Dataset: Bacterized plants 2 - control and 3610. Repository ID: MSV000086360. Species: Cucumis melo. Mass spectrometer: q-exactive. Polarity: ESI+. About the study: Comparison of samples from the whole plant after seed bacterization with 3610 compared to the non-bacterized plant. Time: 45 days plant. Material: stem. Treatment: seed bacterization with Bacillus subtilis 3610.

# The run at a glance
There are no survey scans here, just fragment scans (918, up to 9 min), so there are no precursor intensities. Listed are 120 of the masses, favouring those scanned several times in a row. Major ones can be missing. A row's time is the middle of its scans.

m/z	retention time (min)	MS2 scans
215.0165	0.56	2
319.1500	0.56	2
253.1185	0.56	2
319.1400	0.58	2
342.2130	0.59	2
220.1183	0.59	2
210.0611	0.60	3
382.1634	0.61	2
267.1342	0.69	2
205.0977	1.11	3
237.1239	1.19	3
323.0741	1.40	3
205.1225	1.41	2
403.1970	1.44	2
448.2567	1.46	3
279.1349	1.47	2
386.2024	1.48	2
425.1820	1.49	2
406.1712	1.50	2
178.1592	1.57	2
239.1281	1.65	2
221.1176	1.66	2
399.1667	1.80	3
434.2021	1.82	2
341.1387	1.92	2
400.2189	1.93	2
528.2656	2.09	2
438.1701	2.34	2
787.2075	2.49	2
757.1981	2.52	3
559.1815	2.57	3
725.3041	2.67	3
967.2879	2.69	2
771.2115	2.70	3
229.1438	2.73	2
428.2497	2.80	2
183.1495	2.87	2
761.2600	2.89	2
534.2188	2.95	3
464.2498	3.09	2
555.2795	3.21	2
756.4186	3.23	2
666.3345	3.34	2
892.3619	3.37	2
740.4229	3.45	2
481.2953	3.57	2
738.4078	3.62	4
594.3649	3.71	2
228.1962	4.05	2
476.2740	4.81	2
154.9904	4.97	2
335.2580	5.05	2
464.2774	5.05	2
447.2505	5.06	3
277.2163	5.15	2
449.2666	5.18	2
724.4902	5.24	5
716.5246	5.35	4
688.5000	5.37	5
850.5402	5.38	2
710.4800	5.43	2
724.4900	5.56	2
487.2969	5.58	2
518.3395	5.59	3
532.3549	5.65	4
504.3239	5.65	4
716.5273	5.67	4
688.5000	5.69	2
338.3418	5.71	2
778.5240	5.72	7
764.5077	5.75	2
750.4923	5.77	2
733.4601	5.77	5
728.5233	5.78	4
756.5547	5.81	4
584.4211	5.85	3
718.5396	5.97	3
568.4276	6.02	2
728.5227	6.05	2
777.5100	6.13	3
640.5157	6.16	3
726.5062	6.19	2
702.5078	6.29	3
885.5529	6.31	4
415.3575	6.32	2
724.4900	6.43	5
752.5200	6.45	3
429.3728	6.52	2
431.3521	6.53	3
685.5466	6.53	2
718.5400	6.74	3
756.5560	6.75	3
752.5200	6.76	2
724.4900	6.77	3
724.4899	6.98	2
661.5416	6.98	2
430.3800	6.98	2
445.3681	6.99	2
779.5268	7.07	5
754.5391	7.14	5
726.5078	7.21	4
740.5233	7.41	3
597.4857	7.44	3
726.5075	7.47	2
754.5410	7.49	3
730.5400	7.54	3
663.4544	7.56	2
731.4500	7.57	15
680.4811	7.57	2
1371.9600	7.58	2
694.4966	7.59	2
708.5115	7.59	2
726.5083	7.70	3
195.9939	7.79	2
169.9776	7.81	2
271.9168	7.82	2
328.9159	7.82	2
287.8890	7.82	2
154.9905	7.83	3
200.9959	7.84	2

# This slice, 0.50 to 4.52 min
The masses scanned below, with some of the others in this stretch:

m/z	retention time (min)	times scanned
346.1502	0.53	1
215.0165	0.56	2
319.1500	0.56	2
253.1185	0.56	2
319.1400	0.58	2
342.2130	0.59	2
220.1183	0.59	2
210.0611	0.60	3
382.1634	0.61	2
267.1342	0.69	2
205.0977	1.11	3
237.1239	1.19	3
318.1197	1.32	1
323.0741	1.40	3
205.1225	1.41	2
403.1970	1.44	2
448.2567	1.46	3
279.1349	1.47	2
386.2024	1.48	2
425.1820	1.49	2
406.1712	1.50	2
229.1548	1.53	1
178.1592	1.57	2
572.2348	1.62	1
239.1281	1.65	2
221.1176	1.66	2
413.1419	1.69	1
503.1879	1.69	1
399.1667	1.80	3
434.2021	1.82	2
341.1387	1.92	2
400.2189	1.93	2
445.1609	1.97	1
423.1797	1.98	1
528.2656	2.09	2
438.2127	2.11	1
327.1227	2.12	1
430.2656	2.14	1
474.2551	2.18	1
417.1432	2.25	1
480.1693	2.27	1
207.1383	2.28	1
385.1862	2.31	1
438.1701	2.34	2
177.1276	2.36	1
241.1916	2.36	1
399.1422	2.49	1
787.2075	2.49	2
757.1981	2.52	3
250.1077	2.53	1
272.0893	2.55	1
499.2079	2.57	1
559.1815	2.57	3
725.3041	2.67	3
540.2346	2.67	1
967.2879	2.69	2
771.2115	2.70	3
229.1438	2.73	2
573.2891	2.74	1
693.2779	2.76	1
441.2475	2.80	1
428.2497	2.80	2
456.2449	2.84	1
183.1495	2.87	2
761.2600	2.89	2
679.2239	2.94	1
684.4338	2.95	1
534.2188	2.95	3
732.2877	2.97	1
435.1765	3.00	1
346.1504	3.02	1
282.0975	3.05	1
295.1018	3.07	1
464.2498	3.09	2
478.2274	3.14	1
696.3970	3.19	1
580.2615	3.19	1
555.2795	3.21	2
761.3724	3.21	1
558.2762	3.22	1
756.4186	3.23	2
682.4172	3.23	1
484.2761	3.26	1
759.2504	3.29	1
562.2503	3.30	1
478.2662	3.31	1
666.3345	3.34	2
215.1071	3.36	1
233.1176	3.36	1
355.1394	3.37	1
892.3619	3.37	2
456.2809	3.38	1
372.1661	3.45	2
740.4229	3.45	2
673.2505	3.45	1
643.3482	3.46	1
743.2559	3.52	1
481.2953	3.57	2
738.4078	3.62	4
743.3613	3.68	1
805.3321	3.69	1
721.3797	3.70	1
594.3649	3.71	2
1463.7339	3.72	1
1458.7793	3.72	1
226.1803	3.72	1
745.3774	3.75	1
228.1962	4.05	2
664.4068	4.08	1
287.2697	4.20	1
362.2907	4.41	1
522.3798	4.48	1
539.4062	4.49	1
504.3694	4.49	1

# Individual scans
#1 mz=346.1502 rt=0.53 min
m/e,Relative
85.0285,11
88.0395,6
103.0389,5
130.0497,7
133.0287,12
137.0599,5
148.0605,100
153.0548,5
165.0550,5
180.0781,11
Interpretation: Candidate ion formulas, none certain: C15H24NO8+, score 0.89. Assuming C15H24NO8+: fragments: 165.0550 C9H9O3+, 153.0548 C8H9O3+, 137.0599 C8H9O2+, 133.0287 C8H5O2+, 103.0389 C4H7O3+, 85.0285 C4H5O2+. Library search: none.

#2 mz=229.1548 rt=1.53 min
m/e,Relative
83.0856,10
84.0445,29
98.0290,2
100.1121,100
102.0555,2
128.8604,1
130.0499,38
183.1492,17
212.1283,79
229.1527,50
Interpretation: Mass differences fit NH3 to 212.1283, CH2O2 to 183.1492, C5H7NO3 to 100.1121. Fragments with one fitting formula: 130.0499 C5H8NO3+, 100.1121 C6H14N+, 84.0445 C4H6NO+, 83.0856 C6H11+. Often a marker: 84.0445 (glutamate or glutamine fragment); isomers are possible. Formula: undetermined. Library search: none.

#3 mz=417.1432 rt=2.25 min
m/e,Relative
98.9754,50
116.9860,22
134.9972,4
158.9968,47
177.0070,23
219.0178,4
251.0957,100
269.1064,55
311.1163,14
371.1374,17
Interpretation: Likely metal adduct ion.

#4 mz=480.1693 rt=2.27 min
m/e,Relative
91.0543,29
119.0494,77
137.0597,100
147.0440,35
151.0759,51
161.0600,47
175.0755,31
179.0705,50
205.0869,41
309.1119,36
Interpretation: Tentative composition C23H30NO8S+.
Peak assignments:
91.0543 C7H7+
119.0494 C8H7O+
137.0597 C8H9O2+
147.0440 C9H7O2+
151.0759 C9H11O2+
161.0600 C10H9O2+
175.0755 C11H11O2+
179.0705 C10H11O3+
205.0869 C12H13O3+
309.1119 C19H17O4+

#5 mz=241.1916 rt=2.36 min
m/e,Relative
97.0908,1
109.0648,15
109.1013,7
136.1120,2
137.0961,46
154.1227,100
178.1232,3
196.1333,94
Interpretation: Ion C13H25N2O2+, likely [M+H]+ of C13H24N2O2; structure open.
Peak assignments:
109.0648 C7H9O+
109.1013 C8H13+
137.0961 C9H13O+
154.1227 C9H16NO+
196.1333 C11H18NO2+

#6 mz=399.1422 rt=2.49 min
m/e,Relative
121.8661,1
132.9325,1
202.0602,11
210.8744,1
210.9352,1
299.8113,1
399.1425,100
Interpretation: Ion C20H24NaO7+, likely [M+Na]+ of C20H24O7; structure open.
Peak assignments:
202.0602 C10H11NaO3+•
399.1425 precursor
Structure candidates for C20H24O7 [M+Na]+, most likely first:
COc1cc(C(O)C(CO)Oc2ccc(C=CCO)cc2OC)ccc1O, p=0.44
not listed, p=0.56

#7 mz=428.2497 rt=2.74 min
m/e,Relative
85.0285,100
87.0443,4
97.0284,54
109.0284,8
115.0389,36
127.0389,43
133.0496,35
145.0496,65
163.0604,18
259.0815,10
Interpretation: Ion C18H38NO10+, likely [M+NH4]+ of C18H34O10; structure open. Likely class: Fatty Acyls.
Peak assignments:
85.0285 C4H5O2+
97.0284 C5H5O2+
109.0284 C6H5O2+
115.0389 C5H7O3+
127.0389 C6H7O3+
133.0496 C5H9O4+
145.0496 C6H9O4+
163.0604 C6H11O5+

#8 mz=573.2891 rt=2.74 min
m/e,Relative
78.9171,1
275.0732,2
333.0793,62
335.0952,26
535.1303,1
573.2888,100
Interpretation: Ion C26H46NaO12+, likely [M+Na]+ of C26H46O12; structure open.
Peak assignments:
333.0793 C11H18NaO10+
335.0952 C11H20NaO10+
573.2888 precursor

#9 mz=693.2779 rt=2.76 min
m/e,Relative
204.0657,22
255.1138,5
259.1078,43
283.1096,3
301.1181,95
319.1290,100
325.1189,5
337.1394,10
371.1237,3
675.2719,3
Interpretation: Tentative composition C35H41N4O11+.
Peak assignments:
204.0657 C11H10NO3+
255.1138 C15H15N2O2+
259.1078 C14H15N2O3+
301.1181 C16H17N2O4+
319.1290 C16H19N2O5+
325.1189 C18H17N2O4+
337.1394 C16H21N2O6+

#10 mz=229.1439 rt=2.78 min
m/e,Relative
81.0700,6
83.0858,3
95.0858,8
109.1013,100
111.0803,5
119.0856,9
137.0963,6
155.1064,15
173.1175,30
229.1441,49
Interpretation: Ion C12H21O4+, likely [M+H]+ of C12H20O4; structure open.
Peak assignments:
81.0700 C6H9+
95.0858 C7H11+
109.1013 C8H13+
111.0803 C7H11O+
119.0856 C9H11+
137.0963 C9H13O+
155.1064 C9H15O2+
173.1175 C9H17O3+
229.1441 precursor

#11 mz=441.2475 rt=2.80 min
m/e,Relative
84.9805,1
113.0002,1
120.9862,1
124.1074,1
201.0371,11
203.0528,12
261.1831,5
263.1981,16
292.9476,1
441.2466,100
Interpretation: Ion C21H38NaO8+, likely [M+Na]+ of C21H38O8; structure open.
Peak assignments:
201.0371 C6H10NaO6+
203.0528 C6H12NaO6+
261.1831 C15H26NaO2+
263.1981 C15H28NaO2+
441.2466 precursor

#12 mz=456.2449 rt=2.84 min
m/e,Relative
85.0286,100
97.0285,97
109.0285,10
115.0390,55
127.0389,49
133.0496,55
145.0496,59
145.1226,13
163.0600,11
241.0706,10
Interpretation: Ion C19H38NO11+, likely [M+NH4]+ of C19H34O11; structure open.
Peak assignments:
85.0286 C4H5O2+
97.0285 C5H5O2+
109.0285 C6H5O2+
115.0390 C5H7O3+
127.0389 C6H7O3+
133.0496 C5H9O4+
145.0496 C6H9O4+
145.1226 C8H17O2+
163.0600 C6H11O5+
241.0706 C11H13O6+

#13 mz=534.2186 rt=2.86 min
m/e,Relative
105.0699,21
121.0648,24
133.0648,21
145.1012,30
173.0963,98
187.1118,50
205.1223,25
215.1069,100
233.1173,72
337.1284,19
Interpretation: Ion C23H36NO13+, likely [M+NH4]+ of C23H32O13; structure open.
Peak assignments:
105.0699 C8H9+
121.0648 C8H9O+
133.0648 C9H9O+
145.1012 C11H13+
173.0963 C12H13O+
187.1118 C13H15O+
205.1223 C13H17O2+
215.1069 C14H15O2+
233.1173 C14H17O3+
337.1284 C17H21O7+

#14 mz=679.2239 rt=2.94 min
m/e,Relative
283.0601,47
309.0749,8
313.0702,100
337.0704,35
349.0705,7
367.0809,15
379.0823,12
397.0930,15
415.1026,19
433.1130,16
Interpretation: Ion C32H39O16+, likely [M+H]+ of C32H38O16; structure open.
Peak assignments:
283.0601 C16H11O5+
309.0749 C18H13O5+
313.0702 C17H13O6+
337.0704 C19H13O6+
349.0705 C20H13O6+
367.0809 C20H15O7+
379.0823 C21H15O7+
397.0930 C21H17O8+
415.1026 C21H19O9+
433.1130 C21H21O10+

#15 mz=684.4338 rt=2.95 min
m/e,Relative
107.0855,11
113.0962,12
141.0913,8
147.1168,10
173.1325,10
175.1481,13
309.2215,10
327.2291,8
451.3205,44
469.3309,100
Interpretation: Ion C36H62NO11+, likely [M+NH4]+ of C36H58O11; structure open. Some main peaks are unassigned, so the spectrum may be mixed.

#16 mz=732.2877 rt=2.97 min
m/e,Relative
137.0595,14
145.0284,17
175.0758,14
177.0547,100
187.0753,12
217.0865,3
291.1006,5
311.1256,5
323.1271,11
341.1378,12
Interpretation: Ion C36H46NO15+, likely [M+NH4]+ of C36H42O15; structure open. Likely class: Lignan glycosides.
Peak assignments:
137.0595 C8H9O2+
145.0284 C9H5O2+
175.0758 C11H11O2+
177.0547 C10H9O3+
187.0753 C12H11O2+
291.1006 C19H15O3+
323.1271 C20H19O4+
341.1378 C20H21O5+

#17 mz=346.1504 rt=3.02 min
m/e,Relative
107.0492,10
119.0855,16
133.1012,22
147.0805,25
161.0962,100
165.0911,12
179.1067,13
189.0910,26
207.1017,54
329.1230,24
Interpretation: Ion C15H24NO8+, likely [M+NH4]+ of C15H20O8; structure open.
Peak assignments:
107.0492 C7H7O+
119.0855 C9H11+
133.1012 C10H13+
147.0805 C10H11O+
161.0962 C11H13O+
165.0911 C10H13O2+
179.1067 C11H15O2+
189.0910 C12H13O2+
207.1017 C12H15O3+
329.1230 C15H21O8+

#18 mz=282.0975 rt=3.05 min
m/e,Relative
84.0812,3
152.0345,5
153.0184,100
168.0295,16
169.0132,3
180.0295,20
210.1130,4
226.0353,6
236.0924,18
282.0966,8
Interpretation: The ion is C13H16NO6+.
Peak assignments:
152.0345 C7H6NO3+
153.0184 C7H5O4+
168.0295 C7H6NO4+
180.0295 C8H6NO4+
210.1130 C11H16NO3+
226.0353 C9H8NO6+
236.0924 C12H14NO4+
282.0966 precursor

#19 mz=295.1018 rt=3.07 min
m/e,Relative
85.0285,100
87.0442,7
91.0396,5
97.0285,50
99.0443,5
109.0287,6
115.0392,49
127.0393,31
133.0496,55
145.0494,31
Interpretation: The ion is C11H19O9+.
Peak assignments:
85.0285 C4H5O2+
87.0442 C4H7O2+
91.0396 C3H7O3+
97.0285 C5H5O2+
99.0443 C5H7O2+
109.0287 C6H5O2+
115.0392 C5H7O3+
127.0393 C6H7O3+
133.0496 C5H9O4+
145.0494 C6H9O4+

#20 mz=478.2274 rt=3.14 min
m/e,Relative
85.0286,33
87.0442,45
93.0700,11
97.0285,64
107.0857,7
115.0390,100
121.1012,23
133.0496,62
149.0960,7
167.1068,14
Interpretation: Ion C21H36NO11+, likely [M+NH4]+ of C21H32O11; structure open.
Peak assignments:
85.0286 C4H5O2+
87.0442 C4H7O2+
93.0700 C7H9+
97.0285 C5H5O2+
107.0857 C8H11+
115.0390 C5H7O3+
121.1012 C9H13+
133.0496 C5H9O4+
149.0960 C10H13O+
167.1068 C10H15O2+

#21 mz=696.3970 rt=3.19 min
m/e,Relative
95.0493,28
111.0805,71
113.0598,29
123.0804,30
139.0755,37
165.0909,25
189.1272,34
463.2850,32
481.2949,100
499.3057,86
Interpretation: C36H54O12, [M+NH4]+: arvenin III or an isomer (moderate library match). CC(C)(O)C=CC(=O)C(C)(O)C1C(O)CC2(C)C3CC=C4C(CC(OC5OC(CO)C(O)C(O)C5O)C(=O)C4(C)C)C3(C)C(=O)CC12C. Compound class: Steroids and steroid derivatives.
Peak assignments:
95.0493 C6H7O+
111.0805 C7H11O+
113.0598 C6H9O2+
123.0804 C8H11O+
139.0755 C8H11O2+
189.1272 C13H17O+
499.3057 C30H43O6+

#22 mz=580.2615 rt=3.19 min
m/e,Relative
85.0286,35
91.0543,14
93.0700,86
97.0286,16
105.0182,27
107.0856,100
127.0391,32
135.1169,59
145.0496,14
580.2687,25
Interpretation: Ion C25H42NO14+, likely [M+NH4]+ of C25H38O14; structure open. Likely class: Prenol lipids.
Peak assignments:
85.0286 C4H5O2+
91.0543 C7H7+
93.0700 C7H9+
97.0286 C5H5O2+
105.0182 C3H5O4+
107.0856 C8H11+
127.0391 C6H7O3+
135.1169 C10H15+
145.0496 C6H9O4+

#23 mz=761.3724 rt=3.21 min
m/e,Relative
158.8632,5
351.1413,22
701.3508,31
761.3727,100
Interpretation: The ion is C38H58NaO14+. Likely class: Steroids and steroid derivatives.
Peak assignments:
351.1413 C16H24NaO7+
701.3508 C36H54NaO12+
761.3727 precursor

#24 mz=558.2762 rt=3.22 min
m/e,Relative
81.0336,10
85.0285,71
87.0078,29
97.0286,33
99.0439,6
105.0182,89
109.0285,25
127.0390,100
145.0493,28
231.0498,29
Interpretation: Ion C23H44NO14+, likely [M+NH4]+ of C23H40O14; structure open.
Peak assignments:
81.0336 C5H5O+
85.0285 C4H5O2+
87.0078 C3H3O3+
97.0286 C5H5O2+
99.0439 C5H7O2+
105.0182 C3H5O4+
109.0285 C6H5O2+
127.0390 C6H7O3+
145.0493 C6H9O4+
231.0498 C9H11O7+

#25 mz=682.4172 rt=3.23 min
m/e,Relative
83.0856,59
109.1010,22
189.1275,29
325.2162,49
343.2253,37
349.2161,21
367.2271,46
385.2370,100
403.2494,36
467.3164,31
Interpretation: Ion C36H60NO11+, likely [M+NH4]+ of C36H56O11; structure open. A better scan would help confirm this.
Peak assignments:
83.0856 C6H11+
109.1010 C8H13+
189.1275 C13H17O+
325.2162 C22H29O2+
349.2161 C24H29O2+
367.2271 C24H31O3+
385.2370 C24H33O4+
403.2494 C24H35O5+

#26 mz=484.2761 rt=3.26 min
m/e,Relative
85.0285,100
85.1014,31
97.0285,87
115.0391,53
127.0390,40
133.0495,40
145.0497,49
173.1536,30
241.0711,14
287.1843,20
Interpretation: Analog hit: 2-octoxy-6-[[(2S,3R,4S,5R)-3,4,5-trihydroxyoxan-2-yl]oxymethyl]oxane-3,4,5-triol | CCCCCCCCOC1OC(COC2OCC(O)C(O)C2O)C(O)C(O)C1O | [M+NH4]+ | delta +42.0106 | +C2H2O. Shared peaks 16, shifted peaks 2. That gives C21H38O11 ([M+NH4]+). The scaffold is a hypothesis.
Peak assignments:
85.0285 C4H5O2+
97.0285 C5H5O2+
115.0391 C5H7O3+
127.0390 C6H7O3+
133.0495 C5H9O4+
145.0497 C6H9O4+
241.0711 C11H13O6+

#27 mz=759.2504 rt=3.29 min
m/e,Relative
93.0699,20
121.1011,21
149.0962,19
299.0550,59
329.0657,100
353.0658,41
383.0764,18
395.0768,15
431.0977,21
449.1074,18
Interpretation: Ion C37H43O17+, likely [M+H]+ of C37H42O17; structure open. Likely class: Flavonoids.
Peak assignments:
93.0699 C7H9+
121.1011 C9H13+
149.0962 C10H13O+
299.0550 C16H11O6+
329.0657 C17H13O7+
353.0658 C19H13O7+
383.0764 C20H15O8+
395.0768 C21H15O8+
431.0977 C21H19O10+
449.1074 C21H21O11+

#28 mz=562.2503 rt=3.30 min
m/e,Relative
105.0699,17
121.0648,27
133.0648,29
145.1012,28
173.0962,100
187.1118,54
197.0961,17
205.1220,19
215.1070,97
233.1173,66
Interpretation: Ion C25H40NO13+, likely [M+NH4]+ of C25H36O13; structure open.
Peak assignments:
105.0699 C8H9+
121.0648 C8H9O+
133.0648 C9H9O+
145.1012 C11H13+
173.0962 C12H13O+
187.1118 C13H15O+
197.0961 C14H13O+
205.1220 C13H17O2+
215.1070 C14H15O2+
233.1173 C14H17O3+

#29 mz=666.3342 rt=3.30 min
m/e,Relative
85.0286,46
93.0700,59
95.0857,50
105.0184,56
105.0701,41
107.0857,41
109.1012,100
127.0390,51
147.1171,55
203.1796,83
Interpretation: Ion C30H52NO15+, likely [M+NH4]+ of C30H48O15; structure open.
Peak assignments:
85.0286 C4H5O2+
93.0700 C7H9+
95.0857 C7H11+
105.0184 C3H5O4+
105.0701 C8H9+
107.0857 C8H11+
109.1012 C8H13+
127.0390 C6H7O3+
147.1171 C11H15+
203.1796 C15H23+

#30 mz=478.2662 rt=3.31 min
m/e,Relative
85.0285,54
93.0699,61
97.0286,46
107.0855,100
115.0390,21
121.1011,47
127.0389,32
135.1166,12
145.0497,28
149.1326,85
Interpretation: Ion C22H40NO10+, likely [M+NH4]+ of C22H36O10; structure open.
Peak assignments:
85.0285 C4H5O2+
93.0699 C7H9+
97.0286 C5H5O2+
107.0855 C8H11+
115.0390 C5H7O3+
121.1011 C9H13+
127.0389 C6H7O3+
135.1166 C10H15+
145.0497 C6H9O4+
149.1326 C11H17+

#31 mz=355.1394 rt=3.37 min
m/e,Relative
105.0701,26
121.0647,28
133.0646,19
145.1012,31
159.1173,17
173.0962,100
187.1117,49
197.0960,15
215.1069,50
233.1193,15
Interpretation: Ion C17H23O8+, likely [M+H]+ of C17H22O8; structure open.
Peak assignments:
105.0701 C8H9+
121.0647 C8H9O+
133.0646 C9H9O+
145.1012 C11H13+
159.1173 C12H15+
173.0962 C12H13O+
187.1117 C13H15O+
197.0960 C14H13O+
215.1069 C14H15O2+

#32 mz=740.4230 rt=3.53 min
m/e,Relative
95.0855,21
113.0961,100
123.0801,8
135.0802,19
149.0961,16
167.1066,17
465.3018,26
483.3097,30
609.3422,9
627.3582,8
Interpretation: [M+NH4]+ of C38H58O13; probably Arvenin II, CC(=O)OC(C)(C)CCC(=O)C(C)(O)C1C(O)CC2(C)C3CC=C4C(CC(OC5OC(CO)C(O)C(O)C5O)C(=O)C4(C)C)C3(C)C(=O)CC12C or a near isomer.
Peak assignments:
95.0855 C7H11+
113.0961 C7H13O+
123.0801 C8H11O+
135.0802 C9H11O+
149.0961 C10H13O+
167.1066 C10H15O2+
483.3097 C30H43O5+
609.3422 C36H49O8+
Structure candidates for C38H58O13 [M+NH4]+, most likely first:
Arvenin II, CC(=O)OC(C)(C)CCC(=O)C(C)(O)C1C(O)CC2(C)C3CC=C4C(CC(OC5OC(CO)C(O)C(O)C5O)C(=O)C4(C)C)C3(C)C(=O)CC12C, p=0.12
not listed, p=0.88

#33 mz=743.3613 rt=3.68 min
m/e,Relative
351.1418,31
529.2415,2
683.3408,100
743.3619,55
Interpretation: [M+Na]+ of C38H56O13; probably Cucurbitacin B 2-O-beta-D-glucoside, CC(=O)OC(C)(C)C=CC(=O)C(C)(O)C1C(O)CC2(C)C3CC=C4C(CC(OC5OC(CO)C(O)C(O)C5O)C(=O)C4(C)C)C3(C)C(=O)CC12C or a near isomer. Likely class: Steroids and steroid derivatives.
Peak assignments:
351.1418 C16H24NaO7+
683.3408 C36H52NaO11+
743.3619 precursor
Structure candidates for C38H56O13 [M+Na]+, most likely first:
Cucurbitacin B 2-O-beta-D-glucoside, CC(=O)OC(C)(C)C=CC(=O)C(C)(O)C1C(O)CC2(C)C3CC=C4C(CC(OC5OC(CO)C(O)C(O)C5O)C(=O)C4(C)C)C3(C)C(=O)CC12C, p=0.49
CC(=O)OC(C)(C)C=CC(=O)C(C)(O)C1C(OC2OC(CO)C(O)C(O)C2O)CC2(C)C3CC=C4C(CC(O)C(=O)C4(C)C)C3(C)C(=O)CC12C, p=0.05
CC(=O)OC(C)(C)C=CC(=O)C(C)(O)C1C(O)CC2(C)C3CC=C4C(CC5OC6OC(CO)C(O)C(O)C6OC5(O)C4(C)C)C3(C)C(=O)CC12C, p=0.05
not listed, p=0.41

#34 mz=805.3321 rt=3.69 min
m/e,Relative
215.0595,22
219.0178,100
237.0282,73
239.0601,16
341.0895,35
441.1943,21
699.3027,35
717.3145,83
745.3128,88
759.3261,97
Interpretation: Mass differences fit CH2O2 to 759.3261, C2H4O2 to 745.3128. Formula: undetermined. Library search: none.

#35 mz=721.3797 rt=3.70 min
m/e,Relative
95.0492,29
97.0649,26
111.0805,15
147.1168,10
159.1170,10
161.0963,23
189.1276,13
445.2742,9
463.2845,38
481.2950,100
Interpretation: Elutes with scan 33, and together they fit one molecule, C38H56O13, as [M+Na]+ there and [M+H]+ here. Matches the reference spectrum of Cucurbitacin B 2-O-beta-D-glucoside. Formula C38H56O13, ion [M+H]+, structure CC(=O)OC(C)(C)C=CC(=O)C(C)(O)C1C(O)CC2(C)C3CC=C4C(CC(OC5OC(CO)C(O)C(O)C5O)C(=O)C4(C)C)C3(C)C(=O)CC12C. Regioisomers cannot be ruled out by MS2.
Peak assignments:
95.0492 C6H7O+
97.0649 C6H9O+
111.0805 C7H11O+
147.1168 C11H15+
159.1170 C12H15+
161.0963 C11H13O+
189.1276 C13H17O+
463.2845 C30H39O4+
481.2950 C30H41O5+

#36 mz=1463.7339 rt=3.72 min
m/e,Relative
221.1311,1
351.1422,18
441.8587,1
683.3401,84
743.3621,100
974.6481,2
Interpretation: Elutes with scan 33, and the two masses fit one molecule, C38H56O13, as [M+Na]+ there and [2M+Na]+ here. The ion is then C76H112NaO26+.

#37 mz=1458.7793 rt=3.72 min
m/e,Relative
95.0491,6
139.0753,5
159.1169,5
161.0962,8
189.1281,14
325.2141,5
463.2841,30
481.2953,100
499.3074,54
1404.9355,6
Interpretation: Tentatively Cucurbitacin B 2-O-beta-D-glucoside, CC(=O)OC(C)(C)C=CC(=O)C(C)(O)C1C(O)CC2(C)C3CC=C4C(CC(OC5OC(CO)C(O)C(O)C5O)C(=O)C4(C)C)C3(C)C(=O)CC12C or a related isomer (C38H56O13, [2M+NH4]+). This ion alone may not settle the call.
Peak assignments:
95.0491 C6H7O+
139.0753 C8H11O2+
159.1169 C12H15+
161.0962 C11H13O+
189.1281 C13H17O+
463.2841 C30H39O4+
481.2953 C30H41O5+
499.3074 C30H43O6+

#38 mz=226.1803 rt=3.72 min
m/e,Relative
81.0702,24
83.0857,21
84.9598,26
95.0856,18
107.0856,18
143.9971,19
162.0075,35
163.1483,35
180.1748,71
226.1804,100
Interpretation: Tentative composition C13H24NO2+.
Peak assignments:
81.0702 C6H9+
83.0857 C6H11+
95.0856 C7H11+
107.0856 C8H11+
163.1483 C12H19+
180.1748 C12H22N+
226.1804 precursor

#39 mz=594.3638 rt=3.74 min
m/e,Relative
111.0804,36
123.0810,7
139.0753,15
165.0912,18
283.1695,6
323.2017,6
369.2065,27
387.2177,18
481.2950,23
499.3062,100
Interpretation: Tentatively CC(=O)OC(C)(C)C=CC(=O)C(C)(O)C1C(O)CC2(C)C3C(O)C=C4C(CC(O)C(O)C4(C)C)C3(C)C(=O)CC12C or a related isomer (C32H48O9, [M+NH4]+). Likely class: Steroids and steroid derivatives.
Peak assignments:
111.0804 C7H11O+
123.0810 C8H11O+
139.0753 C8H11O2+
165.0912 C10H13O2+
283.1695 C19H23O2+
323.2017 C22H27O2+
387.2177 C23H31O5+
481.2950 C30H41O5+
499.3062 C30H43O6+
Structure candidates for C32H48O9 [M+NH4]+, most likely first:
CC(=O)OC(C)(C)C=CC(=O)C(C)(O)C1C(O)CC2(C)C3C(O)C=C4C(CC(O)C(O)C4(C)C)C3(C)C(=O)CC12C, p=0.34
CC(=O)OC1C(C(C)(O)C(=O)C=CC(C)(C)O)C2(C)CC(=O)C3(C)C4CC(O)C(O)C(C)(C)C4=CCC3C2(C)C1O, p=0.05
CC(=O)OC(C)(C)C=CC(=O)C(C)(O)C1C(O)CC2(C)C3CC=C(C(C)C)C(CC(=O)CO)C3(CO)C(=O)CC12C, p=0.04
CC(=O)OC1C(O)C(C(C)(O)C(=O)C=CC(C)(C)O)C2(C)CC(=O)C3(C)C4CC(O)C(O)C(C)(C)C4=CCC3C12C, p=0.04
not listed, p=0.53

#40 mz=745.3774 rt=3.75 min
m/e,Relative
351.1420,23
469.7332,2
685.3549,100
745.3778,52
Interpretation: Ion C38H58NaO13+, likely [M+Na]+ of C38H58O13; structure open.
Peak assignments:
351.1420 C16H24NaO7+
685.3549 C36H54NaO11+
745.3778 precursor
Structure candidates for C38H58O13 [M+Na]+, most likely first:
Arvenin II, CC(=O)OC(C)(C)CCC(=O)C(C)(O)C1C(O)CC2(C)C3CC=C4C(CC(OC5OC(CO)C(O)C(O)C5O)C(=O)C4(C)C)C3(C)C(=O)CC12C, p=0.16
not listed, p=0.84

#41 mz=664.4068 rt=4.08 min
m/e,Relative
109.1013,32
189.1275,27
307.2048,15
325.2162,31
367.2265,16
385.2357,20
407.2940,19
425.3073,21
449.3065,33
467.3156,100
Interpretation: Ion C36H58NO10+, likely [M+NH4]+ of C36H54O10; structure open. Likely class: Steroids and steroid derivatives.
Peak assignments:
109.1013 C8H13+
189.1275 C13H17O+
307.2048 C22H27O+
325.2162 C22H29O2+
367.2265 C24H31O3+
407.2940 C28H39O2+
467.3156 C30H43O4+
Structure candidates for C36H54O10 [M+NH4]+, most likely first:
CC(C)=CC1CC(C)(O)C2C(CC3(C)C4CC=C5C(CC(OC6OC(CO)C(O)C(O)C6O)C(=O)C5(C)C)C4(C)C(=O)CC23C)O1 (in silico), p=0.12
not listed, p=0.88

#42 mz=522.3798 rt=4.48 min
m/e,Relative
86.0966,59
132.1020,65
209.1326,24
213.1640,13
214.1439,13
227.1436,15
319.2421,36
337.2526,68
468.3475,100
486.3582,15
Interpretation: Leucocholic acid, CC(C)CC(NC(=O)CCC(C)C1CCC2C3C(O)CC4CC(O)CCC4(C)C3CC(O)C12C)C(=O)O or a close isomer (C30H51NO6, [M+H]+).
Peak assignments:
86.0966 C5H12N+
132.1020 C6H14NO2+
209.1326 C16H17+
213.1640 C16H21+
214.1439 C11H20NO3+
227.1436 C16H19O+
468.3475 C30H46NO3+
486.3582 C30H48NO4+
Structure candidates for C30H51NO6 [M+H]+, most likely first:
Leucocholic acid, CC(C)CC(NC(=O)CCC(C)C1CCC2C3C(O)CC4CC(O)CCC4(C)C3CC(O)C12C)C(=O)O, p=0.08
Ile-CA, CCC(C)C(NC(=O)CCC(C)C1CCC2C3C(O)CC4CC(O)CCC4(C)C3CC(O)C12C)C(=O)O, p=0.06
CC(CCC(=O)NCCCCCC(=O)O)C1CCC2C3C(O)CC4CC(O)CCC4(C)C3CC(O)C12C, p=0.06
CCC(C)C(NC(=O)CCC(C)C1CCC2C3CC(O)C4CC(O)CCC4(C)C3CC(O)C12C)C(=O)O, p=0.03
COC(=O)C(NC(=O)CCC(C)C1CCC2C3C(O)CC4CC(O)CCC4(C)C3CC(O)C12C)C(C)C, p=0.03
not listed, p=0.74

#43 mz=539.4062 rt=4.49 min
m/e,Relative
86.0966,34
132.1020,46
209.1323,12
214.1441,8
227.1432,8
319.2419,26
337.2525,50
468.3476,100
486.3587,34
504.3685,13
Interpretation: Appears at about the same time as scan 42, and together they fit one molecule, C30H51NO6, as [M+H]+ there and [M+NH4]+ here. [M+NH4]+ of C30H51NO6; probably Leucocholic acid, CC(C)CC(NC(=O)CCC(C)C1CCC2C3C(O)CC4CC(O)CCC4(C)C3CC(O)C12C)C(=O)O or a near isomer. Likely class: Steroids and steroid derivatives.
Peak assignments:
86.0966 C5H12N+
132.1020 C6H14NO2+
209.1323 C16H17+
214.1441 C11H20NO3+
227.1432 C16H19O+
468.3476 C30H46NO3+
486.3587 C30H48NO4+
504.3685 C30H50NO5+

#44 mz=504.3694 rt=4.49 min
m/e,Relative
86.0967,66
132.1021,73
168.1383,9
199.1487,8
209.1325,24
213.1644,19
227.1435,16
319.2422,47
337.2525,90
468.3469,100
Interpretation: Elutes with scan 42, and together they fit one molecule, C30H51NO6, as [M+H]+ there and [M+H-H2O]+ here. [M+H-H2O]+ of C30H51NO6; probably Leucocholic acid, CC(C)CC(NC(=O)CCC(C)C1CCC2C3C(O)CC4CC(O)CCC4(C)C3CC(O)C12C)C(=O)O or a near isomer.
Peak assignments:
86.0967 C5H12N+
132.1021 C6H14NO2+
168.1383 C10H18NO+
199.1487 C15H19+
209.1325 C16H17+
213.1644 C16H21+
227.1435 C16H19O+
468.3469 C30H46NO3+

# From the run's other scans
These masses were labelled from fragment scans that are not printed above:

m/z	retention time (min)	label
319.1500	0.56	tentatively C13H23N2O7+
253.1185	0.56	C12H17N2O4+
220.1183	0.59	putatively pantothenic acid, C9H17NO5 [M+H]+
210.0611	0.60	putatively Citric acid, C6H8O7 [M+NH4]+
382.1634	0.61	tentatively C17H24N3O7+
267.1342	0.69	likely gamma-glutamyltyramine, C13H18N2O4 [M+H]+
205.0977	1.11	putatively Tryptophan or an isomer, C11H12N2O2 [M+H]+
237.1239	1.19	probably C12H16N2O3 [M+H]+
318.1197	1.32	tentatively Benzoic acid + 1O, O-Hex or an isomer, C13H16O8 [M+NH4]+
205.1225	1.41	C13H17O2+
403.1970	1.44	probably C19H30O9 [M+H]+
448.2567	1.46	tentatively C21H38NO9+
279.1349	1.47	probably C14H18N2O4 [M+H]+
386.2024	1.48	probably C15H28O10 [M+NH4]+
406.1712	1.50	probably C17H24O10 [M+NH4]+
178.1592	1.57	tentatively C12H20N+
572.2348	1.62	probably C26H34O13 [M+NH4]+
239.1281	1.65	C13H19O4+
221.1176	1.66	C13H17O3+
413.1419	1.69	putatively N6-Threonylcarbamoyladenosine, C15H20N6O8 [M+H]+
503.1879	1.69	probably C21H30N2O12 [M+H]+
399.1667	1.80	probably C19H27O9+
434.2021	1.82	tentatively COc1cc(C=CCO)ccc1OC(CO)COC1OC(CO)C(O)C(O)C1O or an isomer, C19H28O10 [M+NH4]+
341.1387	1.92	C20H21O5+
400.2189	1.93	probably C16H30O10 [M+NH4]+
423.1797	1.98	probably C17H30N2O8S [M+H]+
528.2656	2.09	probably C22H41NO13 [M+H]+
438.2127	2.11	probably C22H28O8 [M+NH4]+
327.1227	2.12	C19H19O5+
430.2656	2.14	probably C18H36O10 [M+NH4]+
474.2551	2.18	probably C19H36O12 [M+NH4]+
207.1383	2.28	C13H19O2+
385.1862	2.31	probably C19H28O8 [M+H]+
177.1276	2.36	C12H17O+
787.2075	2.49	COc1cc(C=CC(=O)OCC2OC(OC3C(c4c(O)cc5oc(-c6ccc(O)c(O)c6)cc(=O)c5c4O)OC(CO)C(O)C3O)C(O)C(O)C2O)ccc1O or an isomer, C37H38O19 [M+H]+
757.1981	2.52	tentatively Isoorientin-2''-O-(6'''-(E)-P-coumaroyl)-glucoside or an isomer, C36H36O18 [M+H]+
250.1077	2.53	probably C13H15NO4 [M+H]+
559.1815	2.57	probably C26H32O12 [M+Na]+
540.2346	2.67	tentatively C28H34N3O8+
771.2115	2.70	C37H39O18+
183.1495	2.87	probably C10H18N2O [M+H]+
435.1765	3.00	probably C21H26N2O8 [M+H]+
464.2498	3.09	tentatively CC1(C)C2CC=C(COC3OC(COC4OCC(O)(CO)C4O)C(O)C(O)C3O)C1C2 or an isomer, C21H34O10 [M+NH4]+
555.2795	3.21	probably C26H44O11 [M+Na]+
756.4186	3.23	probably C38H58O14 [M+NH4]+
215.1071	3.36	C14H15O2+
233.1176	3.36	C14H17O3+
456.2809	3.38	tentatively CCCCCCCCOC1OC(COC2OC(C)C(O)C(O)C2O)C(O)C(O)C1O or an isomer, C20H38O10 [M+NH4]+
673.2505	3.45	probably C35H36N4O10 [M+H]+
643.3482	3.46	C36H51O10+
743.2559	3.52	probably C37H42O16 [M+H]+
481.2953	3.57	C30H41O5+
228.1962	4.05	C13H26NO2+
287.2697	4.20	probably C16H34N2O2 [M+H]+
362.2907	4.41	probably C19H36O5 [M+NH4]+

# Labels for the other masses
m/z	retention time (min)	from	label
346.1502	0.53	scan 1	unlabelled
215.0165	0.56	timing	probably [M+Na]+ of the molecule that gives 210.0611 (putatively Citric acid)
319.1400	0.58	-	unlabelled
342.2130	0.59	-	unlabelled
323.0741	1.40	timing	probably [M+Na]+ of the molecule that gives 318.1197 (tentatively Benzoic acid + 1O, O-Hex or an isomer)
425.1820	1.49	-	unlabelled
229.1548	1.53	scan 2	unlabelled
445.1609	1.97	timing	probably [M+Na]+ of the molecule that gives 423.1797 (C17H30N2O8S)
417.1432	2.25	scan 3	probably a metal adduct ion
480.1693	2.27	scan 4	tentatively C23H30NO8S+
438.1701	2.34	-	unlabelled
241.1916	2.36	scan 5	probably C13H24N2O2 [M+H]+
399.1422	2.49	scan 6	probably C20H24O7 [M+Na]+
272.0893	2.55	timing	probably [M+Na]+ of the molecule that gives 250.1077 (C13H15NO4)
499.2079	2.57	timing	probably [2M+H]+ of the molecule that gives 250.1077 (C13H15NO4)
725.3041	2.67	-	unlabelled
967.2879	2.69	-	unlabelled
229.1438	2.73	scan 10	probably C12H20O4 [M+H]+
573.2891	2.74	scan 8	probably C26H46O12 [M+Na]+
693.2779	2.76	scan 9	tentatively C35H41N4O11+
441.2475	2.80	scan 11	probably C21H38O8 [M+Na]+
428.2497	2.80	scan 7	probably C18H34O10 [M+NH4]+
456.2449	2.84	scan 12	probably C19H34O11 [M+NH4]+
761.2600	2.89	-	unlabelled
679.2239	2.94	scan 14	probably C32H38O16 [M+H]+
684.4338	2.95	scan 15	probably C36H58O11 [M+NH4]+ (the spectrum may be mixed)
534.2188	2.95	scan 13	probably C23H32O13 [M+NH4]+
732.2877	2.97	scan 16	probably C36H42O15 [M+NH4]+
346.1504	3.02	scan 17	probably C15H20O8 [M+NH4]+
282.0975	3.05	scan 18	C13H16NO6+
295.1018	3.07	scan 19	C11H19O9+
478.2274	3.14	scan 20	probably C21H32O11 [M+NH4]+
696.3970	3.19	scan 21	tentatively arvenin III or an isomer, C36H54O12 [M+NH4]+
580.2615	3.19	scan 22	probably C25H38O14 [M+NH4]+
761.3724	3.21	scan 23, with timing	probably [M+Na]+ of the molecule that gives 756.4186 (C38H58O14)
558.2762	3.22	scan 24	probably C23H40O14 [M+NH4]+
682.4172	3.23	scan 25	probably C36H56O11 [M+NH4]+
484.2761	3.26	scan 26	probably C21H38O11 [M+NH4]+
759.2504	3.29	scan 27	probably C37H42O17 [M+H]+
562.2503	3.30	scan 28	probably C25H36O13 [M+NH4]+
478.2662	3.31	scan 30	probably C22H36O10 [M+NH4]+
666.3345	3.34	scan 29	probably C30H48O15 [M+NH4]+
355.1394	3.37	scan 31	probably C17H22O8 [M+H]+
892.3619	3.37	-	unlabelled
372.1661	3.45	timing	probably [M+NH4]+ of the molecule that gives 355.1394 (C17H22O8)
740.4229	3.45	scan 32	likely Arvenin II or an isomer, C38H58O13 [M+NH4]+
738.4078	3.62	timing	probably [M+NH4]+ of the molecule that gives 721.3797 (putatively Cucurbitacin B 2-O-beta-D-glucoside or an isomer)
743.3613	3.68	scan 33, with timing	probably [M+Na]+ of the molecule that gives 721.3797 (putatively Cucurbitacin B 2-O-beta-D-glucoside or an isomer)
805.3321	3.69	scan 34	unlabelled
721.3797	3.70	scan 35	putatively Cucurbitacin B 2-O-beta-D-glucoside or an isomer, C38H56O13 [M+H]+
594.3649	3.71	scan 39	tentatively CC(=O)OC(C)(C)C=CC(=O)C(C)(O)C1C(O)CC2(C)C3C(O)C=C4C(CC(O)C(O)C4(C)C)C3(C)C(=O)CC12C or an isomer, C32H48O9 [M+NH4]+
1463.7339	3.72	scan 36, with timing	probably [2M+Na]+ of the molecule that gives 721.3797 (putatively Cucurbitacin B 2-O-beta-D-glucoside or an isomer)
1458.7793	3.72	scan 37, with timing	probably [2M+NH4]+ of the molecule that gives 721.3797 (putatively Cucurbitacin B 2-O-beta-D-glucoside or an isomer)
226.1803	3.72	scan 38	tentatively C13H24NO2+
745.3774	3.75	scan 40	probably C38H58O13 [M+Na]+
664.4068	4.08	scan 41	probably C36H54O10 [M+NH4]+
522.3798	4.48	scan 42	Leucocholic acid or an isomer, C30H51NO6 [M+H]+
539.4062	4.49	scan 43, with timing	probably [M+NH4]+ of the molecule that gives 522.3798 (Leucocholic acid or an isomer)
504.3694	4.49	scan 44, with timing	probably [M+H-H2O]+ of the molecule that gives 522.3798 (Leucocholic acid or an isomer)

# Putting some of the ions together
- At 0.60 min, 2 masses probably come from one molecule, putatively Citric acid (C6H8O7): 210.0611 [M+NH4]+ and 215.0165 [M+Na]+.
- At 1.32 min, 2 masses probably come from one molecule, tentatively Benzoic acid + 1O, O-Hex or an isomer (C13H16O8): 318.1197 [M+NH4]+ and 323.0741 [M+Na]+.
- At 1.98 min, 2 masses probably come from one molecule, C17H30N2O8S: 423.1797 [M+H]+ and 445.1609 [M+Na]+.
- At 2.53 min, 3 masses probably come from one molecule, C13H15NO4: 250.1077 [M+H]+, 272.0893 [M+Na]+ and 499.2079 [2M+H]+.
- At 3.23 min, 2 masses probably come from one molecule, C38H58O14: 756.4186 [M+NH4]+ and 761.3724 [M+Na]+.
- At 3.37 min, 2 masses probably come from one molecule, C17H22O8: 355.1394 [M+H]+ and 372.1661 [M+NH4]+.
- At 3.70 min, 5 masses probably come from one molecule, putatively Cucurbitacin B 2-O-beta-D-glucoside or an isomer (C38H56O13): 721.3797 [M+H]+, 743.3613 [M+Na]+, 738.4078 [M+NH4]+, 1463.7339 [2M+Na]+ and 1458.7793 [2M+NH4]+.
- At 4.48 min, 3 masses probably come from one molecule, Leucocholic acid or an isomer (C30H51NO6): 522.3798 [M+H]+, 539.4062 [M+NH4]+ and 504.3694 [M+H-H2O]+.